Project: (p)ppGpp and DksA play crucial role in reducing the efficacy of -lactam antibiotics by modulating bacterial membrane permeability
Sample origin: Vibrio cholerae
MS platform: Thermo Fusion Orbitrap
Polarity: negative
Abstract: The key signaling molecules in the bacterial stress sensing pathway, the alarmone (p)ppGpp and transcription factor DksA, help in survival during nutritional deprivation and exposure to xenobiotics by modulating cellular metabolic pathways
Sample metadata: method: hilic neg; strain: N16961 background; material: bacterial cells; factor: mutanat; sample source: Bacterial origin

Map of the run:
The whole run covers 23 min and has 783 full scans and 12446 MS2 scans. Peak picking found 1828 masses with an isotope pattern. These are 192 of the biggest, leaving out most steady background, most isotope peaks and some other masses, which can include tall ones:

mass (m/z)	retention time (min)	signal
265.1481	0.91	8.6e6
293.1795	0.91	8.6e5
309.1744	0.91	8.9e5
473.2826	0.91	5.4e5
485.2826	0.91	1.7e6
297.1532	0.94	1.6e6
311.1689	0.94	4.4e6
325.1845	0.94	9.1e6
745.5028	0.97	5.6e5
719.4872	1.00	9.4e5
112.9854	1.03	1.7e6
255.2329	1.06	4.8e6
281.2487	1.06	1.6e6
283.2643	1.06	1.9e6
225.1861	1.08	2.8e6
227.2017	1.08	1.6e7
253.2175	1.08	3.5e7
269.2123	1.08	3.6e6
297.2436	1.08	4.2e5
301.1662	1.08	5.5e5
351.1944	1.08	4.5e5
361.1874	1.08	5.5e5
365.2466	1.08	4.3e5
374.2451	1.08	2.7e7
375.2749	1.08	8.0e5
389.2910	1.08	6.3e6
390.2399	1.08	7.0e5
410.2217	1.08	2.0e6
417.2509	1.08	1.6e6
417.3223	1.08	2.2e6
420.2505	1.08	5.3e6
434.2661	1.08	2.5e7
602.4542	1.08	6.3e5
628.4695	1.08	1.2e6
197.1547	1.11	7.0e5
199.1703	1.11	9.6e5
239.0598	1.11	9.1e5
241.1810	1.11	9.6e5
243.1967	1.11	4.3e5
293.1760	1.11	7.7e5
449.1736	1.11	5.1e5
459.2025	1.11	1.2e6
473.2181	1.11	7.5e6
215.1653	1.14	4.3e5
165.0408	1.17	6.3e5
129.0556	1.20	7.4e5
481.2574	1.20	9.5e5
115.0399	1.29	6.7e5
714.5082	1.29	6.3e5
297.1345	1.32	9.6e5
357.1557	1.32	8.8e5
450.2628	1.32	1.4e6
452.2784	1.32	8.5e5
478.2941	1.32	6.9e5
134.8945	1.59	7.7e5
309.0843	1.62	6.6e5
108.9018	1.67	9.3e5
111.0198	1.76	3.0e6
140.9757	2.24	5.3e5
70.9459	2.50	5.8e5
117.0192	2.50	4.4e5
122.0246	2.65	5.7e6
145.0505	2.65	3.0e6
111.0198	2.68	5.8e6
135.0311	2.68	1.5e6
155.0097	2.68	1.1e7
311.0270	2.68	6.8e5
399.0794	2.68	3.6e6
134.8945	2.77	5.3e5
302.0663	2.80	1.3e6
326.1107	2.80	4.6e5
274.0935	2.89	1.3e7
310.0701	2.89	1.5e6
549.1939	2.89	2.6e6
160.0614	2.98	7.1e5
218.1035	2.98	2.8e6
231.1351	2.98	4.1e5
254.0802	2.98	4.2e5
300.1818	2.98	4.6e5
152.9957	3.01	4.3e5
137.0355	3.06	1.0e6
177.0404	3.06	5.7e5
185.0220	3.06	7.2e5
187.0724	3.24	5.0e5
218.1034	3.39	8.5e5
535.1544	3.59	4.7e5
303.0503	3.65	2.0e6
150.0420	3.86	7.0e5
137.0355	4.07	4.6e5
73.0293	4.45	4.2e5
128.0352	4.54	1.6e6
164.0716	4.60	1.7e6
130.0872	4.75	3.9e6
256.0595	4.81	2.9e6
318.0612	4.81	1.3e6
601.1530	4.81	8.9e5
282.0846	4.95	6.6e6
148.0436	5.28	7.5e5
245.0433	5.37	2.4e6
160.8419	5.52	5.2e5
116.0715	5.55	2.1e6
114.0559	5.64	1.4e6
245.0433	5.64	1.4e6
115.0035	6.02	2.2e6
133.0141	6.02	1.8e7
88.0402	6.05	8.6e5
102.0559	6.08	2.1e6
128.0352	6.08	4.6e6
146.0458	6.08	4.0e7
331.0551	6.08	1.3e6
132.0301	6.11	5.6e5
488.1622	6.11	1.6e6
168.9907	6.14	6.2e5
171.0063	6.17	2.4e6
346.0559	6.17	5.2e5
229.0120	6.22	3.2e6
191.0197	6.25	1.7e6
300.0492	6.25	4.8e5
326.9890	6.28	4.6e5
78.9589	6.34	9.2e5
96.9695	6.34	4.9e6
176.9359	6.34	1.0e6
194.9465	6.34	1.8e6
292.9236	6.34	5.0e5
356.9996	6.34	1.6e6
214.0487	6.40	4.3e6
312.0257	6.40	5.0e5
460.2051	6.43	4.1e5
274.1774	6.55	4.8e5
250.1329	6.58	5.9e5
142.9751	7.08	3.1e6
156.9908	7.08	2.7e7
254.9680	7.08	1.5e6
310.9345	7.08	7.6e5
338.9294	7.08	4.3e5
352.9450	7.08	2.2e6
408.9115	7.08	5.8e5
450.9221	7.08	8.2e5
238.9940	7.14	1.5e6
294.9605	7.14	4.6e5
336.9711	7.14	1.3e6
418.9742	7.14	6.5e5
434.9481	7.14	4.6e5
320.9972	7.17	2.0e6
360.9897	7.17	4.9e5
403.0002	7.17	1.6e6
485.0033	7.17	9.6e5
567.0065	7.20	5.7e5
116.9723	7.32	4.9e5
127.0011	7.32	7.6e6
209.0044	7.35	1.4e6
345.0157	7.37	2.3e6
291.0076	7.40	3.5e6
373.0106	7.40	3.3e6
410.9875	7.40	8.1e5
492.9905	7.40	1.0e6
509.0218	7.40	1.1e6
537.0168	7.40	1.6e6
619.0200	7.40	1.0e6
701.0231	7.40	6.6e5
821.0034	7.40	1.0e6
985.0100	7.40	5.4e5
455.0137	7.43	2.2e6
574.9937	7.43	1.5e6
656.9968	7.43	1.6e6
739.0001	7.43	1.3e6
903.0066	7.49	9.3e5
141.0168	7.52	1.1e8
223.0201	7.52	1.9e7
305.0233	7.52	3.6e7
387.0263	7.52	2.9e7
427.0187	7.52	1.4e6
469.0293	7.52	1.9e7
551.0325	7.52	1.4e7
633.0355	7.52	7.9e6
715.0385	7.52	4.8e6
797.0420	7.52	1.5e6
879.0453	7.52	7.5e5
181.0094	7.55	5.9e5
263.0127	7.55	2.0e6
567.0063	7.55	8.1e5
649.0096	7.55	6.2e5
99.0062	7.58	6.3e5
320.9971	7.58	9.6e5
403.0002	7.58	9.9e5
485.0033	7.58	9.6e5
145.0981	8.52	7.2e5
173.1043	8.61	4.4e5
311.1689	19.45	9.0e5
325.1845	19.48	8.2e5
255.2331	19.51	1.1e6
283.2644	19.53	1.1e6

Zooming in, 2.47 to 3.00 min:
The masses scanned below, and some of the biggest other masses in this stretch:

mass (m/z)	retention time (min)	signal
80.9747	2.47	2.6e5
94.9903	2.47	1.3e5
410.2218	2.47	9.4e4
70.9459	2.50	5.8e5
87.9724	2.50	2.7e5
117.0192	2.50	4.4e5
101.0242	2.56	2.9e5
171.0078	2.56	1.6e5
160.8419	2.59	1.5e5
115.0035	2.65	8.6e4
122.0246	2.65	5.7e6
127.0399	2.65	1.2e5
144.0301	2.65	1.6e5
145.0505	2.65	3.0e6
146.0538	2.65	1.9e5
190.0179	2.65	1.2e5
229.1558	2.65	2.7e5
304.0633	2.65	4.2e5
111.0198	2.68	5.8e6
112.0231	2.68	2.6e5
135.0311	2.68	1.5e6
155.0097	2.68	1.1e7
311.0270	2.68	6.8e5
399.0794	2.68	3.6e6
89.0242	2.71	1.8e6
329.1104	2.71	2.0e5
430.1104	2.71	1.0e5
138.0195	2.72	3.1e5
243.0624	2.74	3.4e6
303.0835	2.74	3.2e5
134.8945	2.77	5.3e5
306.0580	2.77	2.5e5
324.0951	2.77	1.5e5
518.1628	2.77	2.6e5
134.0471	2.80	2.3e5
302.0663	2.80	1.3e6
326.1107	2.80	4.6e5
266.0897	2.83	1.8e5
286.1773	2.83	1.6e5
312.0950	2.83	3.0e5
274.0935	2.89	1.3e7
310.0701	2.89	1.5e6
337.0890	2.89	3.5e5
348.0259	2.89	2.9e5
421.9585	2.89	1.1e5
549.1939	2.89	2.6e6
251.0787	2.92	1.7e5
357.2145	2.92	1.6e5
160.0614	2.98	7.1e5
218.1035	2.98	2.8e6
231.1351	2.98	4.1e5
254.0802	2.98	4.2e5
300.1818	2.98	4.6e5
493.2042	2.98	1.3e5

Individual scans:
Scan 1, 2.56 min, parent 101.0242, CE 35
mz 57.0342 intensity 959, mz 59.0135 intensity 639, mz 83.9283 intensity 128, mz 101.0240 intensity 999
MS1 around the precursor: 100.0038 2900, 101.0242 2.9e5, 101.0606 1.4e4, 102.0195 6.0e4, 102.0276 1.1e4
Ion C4H5O3-, likely [M-H]- of C4H6O3; structure open. (p = 0.81).
Annotated peaks: 57.0342 C3H5O-; 59.0135 C2H3O2-; 101.0240 C4H5O3- (precursor)
Possible structures for C4H6O3 [M-H]- (probability): 4-hydroxy-4-methyloxetan-2-one, CC1(O)CC(=O)O1 (0.18); 3-hydroxybut-3-enoic Acid, C=C(O)CC(=O)O (0.12); Acetoacetic acid, CC(=O)CC(=O)O (0.05); something else (0.65)

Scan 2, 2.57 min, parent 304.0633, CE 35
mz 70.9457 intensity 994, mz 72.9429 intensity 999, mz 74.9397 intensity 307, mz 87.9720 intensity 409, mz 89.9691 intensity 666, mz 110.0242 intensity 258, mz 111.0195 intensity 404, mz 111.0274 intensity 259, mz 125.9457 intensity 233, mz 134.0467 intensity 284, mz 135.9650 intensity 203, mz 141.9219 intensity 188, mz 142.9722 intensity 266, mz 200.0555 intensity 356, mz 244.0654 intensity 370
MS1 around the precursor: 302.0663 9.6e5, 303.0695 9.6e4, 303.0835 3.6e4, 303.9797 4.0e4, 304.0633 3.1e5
Likely inorganic or metal-containing ion. (p = 0.80)

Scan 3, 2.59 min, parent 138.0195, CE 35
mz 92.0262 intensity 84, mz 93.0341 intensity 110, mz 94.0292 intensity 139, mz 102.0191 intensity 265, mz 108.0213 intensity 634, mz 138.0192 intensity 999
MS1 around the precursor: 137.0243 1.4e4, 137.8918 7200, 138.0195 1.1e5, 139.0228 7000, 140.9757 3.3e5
Ion C6H4NO3-, likely [M-H]- of C6H5NO3; structure open.

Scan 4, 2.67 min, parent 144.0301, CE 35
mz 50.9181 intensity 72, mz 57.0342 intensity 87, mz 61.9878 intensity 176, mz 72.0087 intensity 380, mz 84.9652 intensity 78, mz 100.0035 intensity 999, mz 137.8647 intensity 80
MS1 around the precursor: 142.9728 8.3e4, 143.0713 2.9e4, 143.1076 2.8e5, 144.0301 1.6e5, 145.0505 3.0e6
Composition C5H6NO4-; not identified further. (p = 0.94).
Annotated peaks: 57.0342 C3H5O-; 72.0087 C2H2NO2-; 100.0035 C3H2NO3-

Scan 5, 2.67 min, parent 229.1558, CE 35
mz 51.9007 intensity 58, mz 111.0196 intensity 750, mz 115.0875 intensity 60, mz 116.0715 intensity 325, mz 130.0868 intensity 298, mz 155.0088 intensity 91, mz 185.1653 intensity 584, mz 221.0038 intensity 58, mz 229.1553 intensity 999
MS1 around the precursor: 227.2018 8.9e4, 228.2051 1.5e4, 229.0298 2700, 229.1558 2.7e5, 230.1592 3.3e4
Ion C11H21N2O3-, likely [M-H]- of C11H22N2O3; structure open. (p = 0.99). Class: Carboxylic acids and derivatives.
Annotated peaks: 111.0196 C4H3N2O2-; 115.0875 C5H11N2O-; 116.0715 C5H10NO2-; 130.0868 C6H12NO2-; 185.1653 C10H21N2O-; 229.1553 C11H21N2O3- (precursor)
Possible structures for C11H22N2O3 [M-H]- (probability): Valylleucine, CC(C)CC(NC(=O)C(N)C(C)C)C(=O)O (0.15); ValylIsoleucine, CCC(C)C(NC(=O)C(N)C(C)C)C(=O)O (0.09); something else (0.76)

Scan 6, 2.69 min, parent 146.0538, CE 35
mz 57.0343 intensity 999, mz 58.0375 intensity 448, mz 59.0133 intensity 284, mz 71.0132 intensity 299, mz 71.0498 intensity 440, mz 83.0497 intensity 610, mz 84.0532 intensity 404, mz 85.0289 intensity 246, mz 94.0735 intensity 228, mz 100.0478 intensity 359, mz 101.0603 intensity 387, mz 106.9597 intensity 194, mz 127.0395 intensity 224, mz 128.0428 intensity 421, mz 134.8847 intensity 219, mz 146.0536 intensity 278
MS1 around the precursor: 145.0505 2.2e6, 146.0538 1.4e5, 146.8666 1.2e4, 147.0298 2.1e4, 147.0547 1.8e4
Ion formula probably C6H9O4-. What was isolated is the M+1 isotope of that ion. (p = 0.64)

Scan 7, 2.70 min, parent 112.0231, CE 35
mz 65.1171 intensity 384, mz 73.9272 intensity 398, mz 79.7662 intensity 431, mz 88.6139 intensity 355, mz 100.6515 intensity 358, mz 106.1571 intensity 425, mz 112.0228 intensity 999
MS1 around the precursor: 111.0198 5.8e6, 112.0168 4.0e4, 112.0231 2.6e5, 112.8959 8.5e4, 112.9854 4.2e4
Ion formula probably C4H3N2O2-. What was isolated is the M+1 isotope of that ion.

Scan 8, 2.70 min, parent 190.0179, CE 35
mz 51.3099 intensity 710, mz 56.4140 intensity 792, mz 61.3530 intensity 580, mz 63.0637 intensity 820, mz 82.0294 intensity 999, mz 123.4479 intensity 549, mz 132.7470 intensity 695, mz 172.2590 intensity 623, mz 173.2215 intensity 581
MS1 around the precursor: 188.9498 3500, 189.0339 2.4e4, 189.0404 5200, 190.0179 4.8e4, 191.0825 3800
Ion formula probably C6H8NO4S-. Much of the strong signal is not assigned to this ion.

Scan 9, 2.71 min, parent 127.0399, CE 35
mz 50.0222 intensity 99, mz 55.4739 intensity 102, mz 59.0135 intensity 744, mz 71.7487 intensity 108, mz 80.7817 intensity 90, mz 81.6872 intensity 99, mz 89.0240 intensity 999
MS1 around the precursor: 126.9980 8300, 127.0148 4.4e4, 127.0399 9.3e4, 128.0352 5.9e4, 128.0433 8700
Composition C6H7O3-; not identified further. (p = 0.97).
Annotated peaks: 59.0135 C2H3O2-; 89.0240 C3H5O3-

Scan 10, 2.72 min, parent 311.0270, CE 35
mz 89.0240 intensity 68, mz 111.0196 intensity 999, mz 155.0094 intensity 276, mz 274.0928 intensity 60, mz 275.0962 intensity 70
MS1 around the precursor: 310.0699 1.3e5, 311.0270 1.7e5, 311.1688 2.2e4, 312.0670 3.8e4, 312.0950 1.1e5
Composition C10H7N4O8-; not identified further. (p = 0.92).
Annotated peaks: 111.0196 C4H3N2O2-; 155.0094 C5H3N2O4-

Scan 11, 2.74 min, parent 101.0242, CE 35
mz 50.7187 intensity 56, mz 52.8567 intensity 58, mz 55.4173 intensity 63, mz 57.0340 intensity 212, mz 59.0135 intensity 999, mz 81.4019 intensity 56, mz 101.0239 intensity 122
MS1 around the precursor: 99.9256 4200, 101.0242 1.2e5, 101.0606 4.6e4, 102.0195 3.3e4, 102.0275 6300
Ion C4H5O3-, likely [M-H]- of C4H6O3; structure open. (p = 0.95).
Annotated peaks: 57.0340 C3H5O-; 59.0135 C2H3O2-; 101.0239 C4H5O3- (precursor)
Possible structures for C4H6O3 [M-H]- (probability): 3-hydroxybut-3-enoic Acid, C=C(O)CC(=O)O (0.13); something else (0.87)

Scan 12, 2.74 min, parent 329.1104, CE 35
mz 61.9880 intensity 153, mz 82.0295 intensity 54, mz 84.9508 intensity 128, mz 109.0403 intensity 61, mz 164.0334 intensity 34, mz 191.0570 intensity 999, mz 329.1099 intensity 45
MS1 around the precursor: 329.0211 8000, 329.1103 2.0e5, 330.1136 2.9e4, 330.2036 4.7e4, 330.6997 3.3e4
Formula only (level 4): ion C12H17N4O7-; adduct uncertain.
Annotated peaks: 82.0295 C4H4NO-; 109.0403 C5H5N2O-; 191.0570 C8H7N4O2-; 329.1099 C12H17N4O7- (precursor)

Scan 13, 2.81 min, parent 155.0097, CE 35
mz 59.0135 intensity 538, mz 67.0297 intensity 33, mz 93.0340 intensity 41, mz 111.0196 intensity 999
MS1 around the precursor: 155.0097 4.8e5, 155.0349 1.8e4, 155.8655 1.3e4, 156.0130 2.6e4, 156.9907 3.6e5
Composition C5H3N2O4-; not identified further. (p = 1.00).
Annotated peaks: 59.0135 C2H3O2-; 111.0196 C4H3N2O2-

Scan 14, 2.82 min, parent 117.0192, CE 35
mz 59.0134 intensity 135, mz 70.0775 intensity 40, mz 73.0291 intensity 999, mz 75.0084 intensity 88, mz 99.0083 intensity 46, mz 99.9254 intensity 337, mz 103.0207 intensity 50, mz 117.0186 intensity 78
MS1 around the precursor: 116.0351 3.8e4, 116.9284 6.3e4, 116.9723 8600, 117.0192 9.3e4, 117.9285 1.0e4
Composition C4H5O4-; not identified further. (p = 1.00).
Annotated peaks: 59.0134 C2H3O2-; 73.0291 C3H5O2-; 75.0084 C2H3O3-; 99.0083 C4H3O3-; 117.0186 C4H5O4- (precursor)

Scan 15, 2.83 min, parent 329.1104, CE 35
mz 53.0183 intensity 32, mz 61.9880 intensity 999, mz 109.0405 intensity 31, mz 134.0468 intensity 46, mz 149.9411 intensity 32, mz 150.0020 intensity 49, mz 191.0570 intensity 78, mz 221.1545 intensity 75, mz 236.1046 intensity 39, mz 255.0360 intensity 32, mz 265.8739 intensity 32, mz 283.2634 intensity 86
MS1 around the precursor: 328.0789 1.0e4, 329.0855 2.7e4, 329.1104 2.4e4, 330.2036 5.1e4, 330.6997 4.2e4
Ranked ion formulas (unconfirmed): C12H17N4O7- 0.46. The spectrum may be mixed.

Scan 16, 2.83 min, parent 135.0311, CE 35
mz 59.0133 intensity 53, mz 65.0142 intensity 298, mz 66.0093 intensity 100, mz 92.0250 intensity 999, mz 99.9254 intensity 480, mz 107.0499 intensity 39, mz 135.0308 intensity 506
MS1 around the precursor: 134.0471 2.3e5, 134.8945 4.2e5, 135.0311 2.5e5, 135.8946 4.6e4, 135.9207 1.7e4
Composition C5H3N4O-; not identified further. Possibly formed in the source. (p = 0.92).
Annotated peaks: 65.0142 C3HN2-; 92.0250 C4H2N3-; 135.0308 C5H3N4O- (precursor)

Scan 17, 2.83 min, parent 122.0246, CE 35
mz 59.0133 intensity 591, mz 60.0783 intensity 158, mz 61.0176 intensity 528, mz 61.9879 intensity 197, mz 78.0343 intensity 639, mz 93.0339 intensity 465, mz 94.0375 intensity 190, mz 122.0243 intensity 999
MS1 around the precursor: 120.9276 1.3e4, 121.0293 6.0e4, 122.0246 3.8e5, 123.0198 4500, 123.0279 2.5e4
Ion formula probably C6H4NO2-. This scan alone may not settle the call.

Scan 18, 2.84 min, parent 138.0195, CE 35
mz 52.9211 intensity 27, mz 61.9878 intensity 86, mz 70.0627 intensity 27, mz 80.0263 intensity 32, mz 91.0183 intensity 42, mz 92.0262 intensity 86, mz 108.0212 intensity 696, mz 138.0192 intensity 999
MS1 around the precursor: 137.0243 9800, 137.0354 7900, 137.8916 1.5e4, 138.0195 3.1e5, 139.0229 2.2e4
Composition C6H4NO3-; not identified further.

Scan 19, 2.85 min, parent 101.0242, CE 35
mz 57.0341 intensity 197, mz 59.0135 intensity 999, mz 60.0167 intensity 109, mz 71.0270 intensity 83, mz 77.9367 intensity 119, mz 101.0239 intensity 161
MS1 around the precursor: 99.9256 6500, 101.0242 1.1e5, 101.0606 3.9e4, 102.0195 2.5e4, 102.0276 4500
Ion C4H5O3-, likely [M-H]- of C4H6O3; structure open. (p = 0.94).
Annotated peaks: 57.0341 C3H5O-; 59.0135 C2H3O2-; 101.0239 C4H5O3- (precursor)
Possible structures for C4H6O3 [M-H]- (probability): 3-hydroxybut-3-enoic Acid, C=C(O)CC(=O)O (0.10); Acetic anhydride, CC(=O)OC(C)=O (0.04); something else (0.86)

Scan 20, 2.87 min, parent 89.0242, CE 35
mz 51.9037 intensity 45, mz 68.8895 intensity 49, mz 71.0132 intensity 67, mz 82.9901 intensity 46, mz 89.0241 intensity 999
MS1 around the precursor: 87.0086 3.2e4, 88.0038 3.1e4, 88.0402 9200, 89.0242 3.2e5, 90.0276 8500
Composition C3H5O3-; not identified further. This scan alone may not settle the call.

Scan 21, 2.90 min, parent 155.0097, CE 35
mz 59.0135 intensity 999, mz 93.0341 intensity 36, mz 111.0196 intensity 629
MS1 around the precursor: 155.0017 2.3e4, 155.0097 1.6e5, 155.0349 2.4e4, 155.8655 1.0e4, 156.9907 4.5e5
Ion formula probably C5H3N2O4-. (p = 0.69).
Annotated peaks: 59.0135 C2H3O2-; 111.0196 C4H3N2O2-

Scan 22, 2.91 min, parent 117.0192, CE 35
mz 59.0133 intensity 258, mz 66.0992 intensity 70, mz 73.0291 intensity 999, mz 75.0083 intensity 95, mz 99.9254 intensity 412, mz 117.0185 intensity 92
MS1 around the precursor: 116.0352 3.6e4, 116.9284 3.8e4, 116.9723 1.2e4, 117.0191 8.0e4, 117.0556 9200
Composition C4H5O4-; not identified further. (p = 1.00).
Annotated peaks: 59.0133 C2H3O2-; 73.0291 C3H5O2-; 75.0083 C2H3O3-; 117.0185 C4H5O4- (precursor)

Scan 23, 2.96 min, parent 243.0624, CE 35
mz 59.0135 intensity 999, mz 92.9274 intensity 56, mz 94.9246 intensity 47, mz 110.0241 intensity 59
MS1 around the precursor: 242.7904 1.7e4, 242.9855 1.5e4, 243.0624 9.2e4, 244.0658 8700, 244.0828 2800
Composition C9H11N2O6-; not identified further. (p = 1.00).
Annotated peaks: 59.0135 C2H3O2-; 110.0241 C5H4NO2-

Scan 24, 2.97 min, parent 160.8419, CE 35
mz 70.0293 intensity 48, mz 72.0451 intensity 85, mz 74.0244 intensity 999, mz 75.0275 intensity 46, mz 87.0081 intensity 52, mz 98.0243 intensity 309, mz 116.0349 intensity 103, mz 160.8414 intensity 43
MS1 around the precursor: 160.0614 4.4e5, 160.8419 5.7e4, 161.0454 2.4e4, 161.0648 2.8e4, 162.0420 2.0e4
Unknown. The spectrum may be mixed.

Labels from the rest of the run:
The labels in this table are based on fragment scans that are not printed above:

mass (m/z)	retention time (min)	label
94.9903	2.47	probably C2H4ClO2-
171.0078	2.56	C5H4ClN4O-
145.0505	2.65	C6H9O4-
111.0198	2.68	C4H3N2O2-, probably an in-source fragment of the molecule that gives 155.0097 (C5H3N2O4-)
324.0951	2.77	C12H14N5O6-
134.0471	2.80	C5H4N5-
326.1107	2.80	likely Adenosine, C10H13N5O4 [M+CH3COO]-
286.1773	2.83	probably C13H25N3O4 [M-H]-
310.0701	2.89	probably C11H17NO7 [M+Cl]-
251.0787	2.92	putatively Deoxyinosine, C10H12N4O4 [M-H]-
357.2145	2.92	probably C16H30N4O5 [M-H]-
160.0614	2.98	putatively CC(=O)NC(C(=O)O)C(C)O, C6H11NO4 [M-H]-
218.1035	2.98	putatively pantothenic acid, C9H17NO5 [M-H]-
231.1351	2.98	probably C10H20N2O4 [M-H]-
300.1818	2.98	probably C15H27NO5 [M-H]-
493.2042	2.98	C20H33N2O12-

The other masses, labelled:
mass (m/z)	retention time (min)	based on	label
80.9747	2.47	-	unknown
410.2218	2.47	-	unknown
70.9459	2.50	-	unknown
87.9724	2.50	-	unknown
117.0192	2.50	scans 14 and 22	C4H5O4-
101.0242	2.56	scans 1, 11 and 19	probably C4H6O3 [M-H]-
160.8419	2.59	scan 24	unknown
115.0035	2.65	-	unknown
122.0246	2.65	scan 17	tentatively C6H4NO2-
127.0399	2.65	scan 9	C6H7O3-
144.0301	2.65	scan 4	C5H6NO4-
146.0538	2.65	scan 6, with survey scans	probably an isotope peak of 145.0505
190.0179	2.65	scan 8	tentatively C6H8NO4S- (the spectrum may be mixed)
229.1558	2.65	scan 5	probably C11H22N2O3 [M-H]-
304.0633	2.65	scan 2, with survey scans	probably an isotope peak of 302.0663
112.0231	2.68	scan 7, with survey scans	probably an isotope peak of 111.0198
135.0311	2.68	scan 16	C5H3N4O-
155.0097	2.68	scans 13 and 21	C5H3N2O4-
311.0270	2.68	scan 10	C10H7N4O8-
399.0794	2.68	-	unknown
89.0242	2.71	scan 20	probably C3H5O3-
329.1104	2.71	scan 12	C12H17N4O7-
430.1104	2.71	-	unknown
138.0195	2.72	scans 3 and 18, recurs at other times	probably C6H5NO3 [M-H]- (perhaps background, or a peak's tail)
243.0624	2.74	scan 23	C9H11N2O6-
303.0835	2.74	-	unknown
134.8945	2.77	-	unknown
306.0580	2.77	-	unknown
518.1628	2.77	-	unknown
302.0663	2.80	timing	probably [M+Cl]- of the molecule that gives 326.1107 (likely Adenosine)
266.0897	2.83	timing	probably [M-H]- of the molecule that gives 326.1107 (likely Adenosine)
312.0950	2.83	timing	probably [M+HCOO]- of the molecule that gives 326.1107 (likely Adenosine)
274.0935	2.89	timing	probably [M-H]- of the molecule that gives 310.0701 (C11H17NO7)
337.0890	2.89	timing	probably [M+NO3]- of the molecule that gives 310.0701 (C11H17NO7)
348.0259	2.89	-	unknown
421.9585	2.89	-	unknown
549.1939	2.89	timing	probably [2M-H]- of the molecule that gives 310.0701 (C11H17NO7)
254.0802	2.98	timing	probably [M+Cl]- of the molecule that gives 218.1035 (putatively pantothenic acid)

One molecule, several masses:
- At 2.80 min, 4 masses probably come from one molecule, likely Adenosine (C10H13N5O4): 326.1107 [M+CH3COO]-, 266.0897 [M-H]-, 312.0950 [M+HCOO]- and 302.0663 [M+Cl]-.
- At 2.89 min, 4 masses probably come from one molecule, C11H17NO7: 310.0701 [M+Cl]-, 274.0935 [M-H]-, 337.0890 [M+NO3]- and 549.1939 [2M-H]-.
- At 2.98 min, 2 masses probably come from one molecule, putatively pantothenic acid (C9H17NO5): 218.1035 [M-H]- and 254.0802 [M+Cl]-.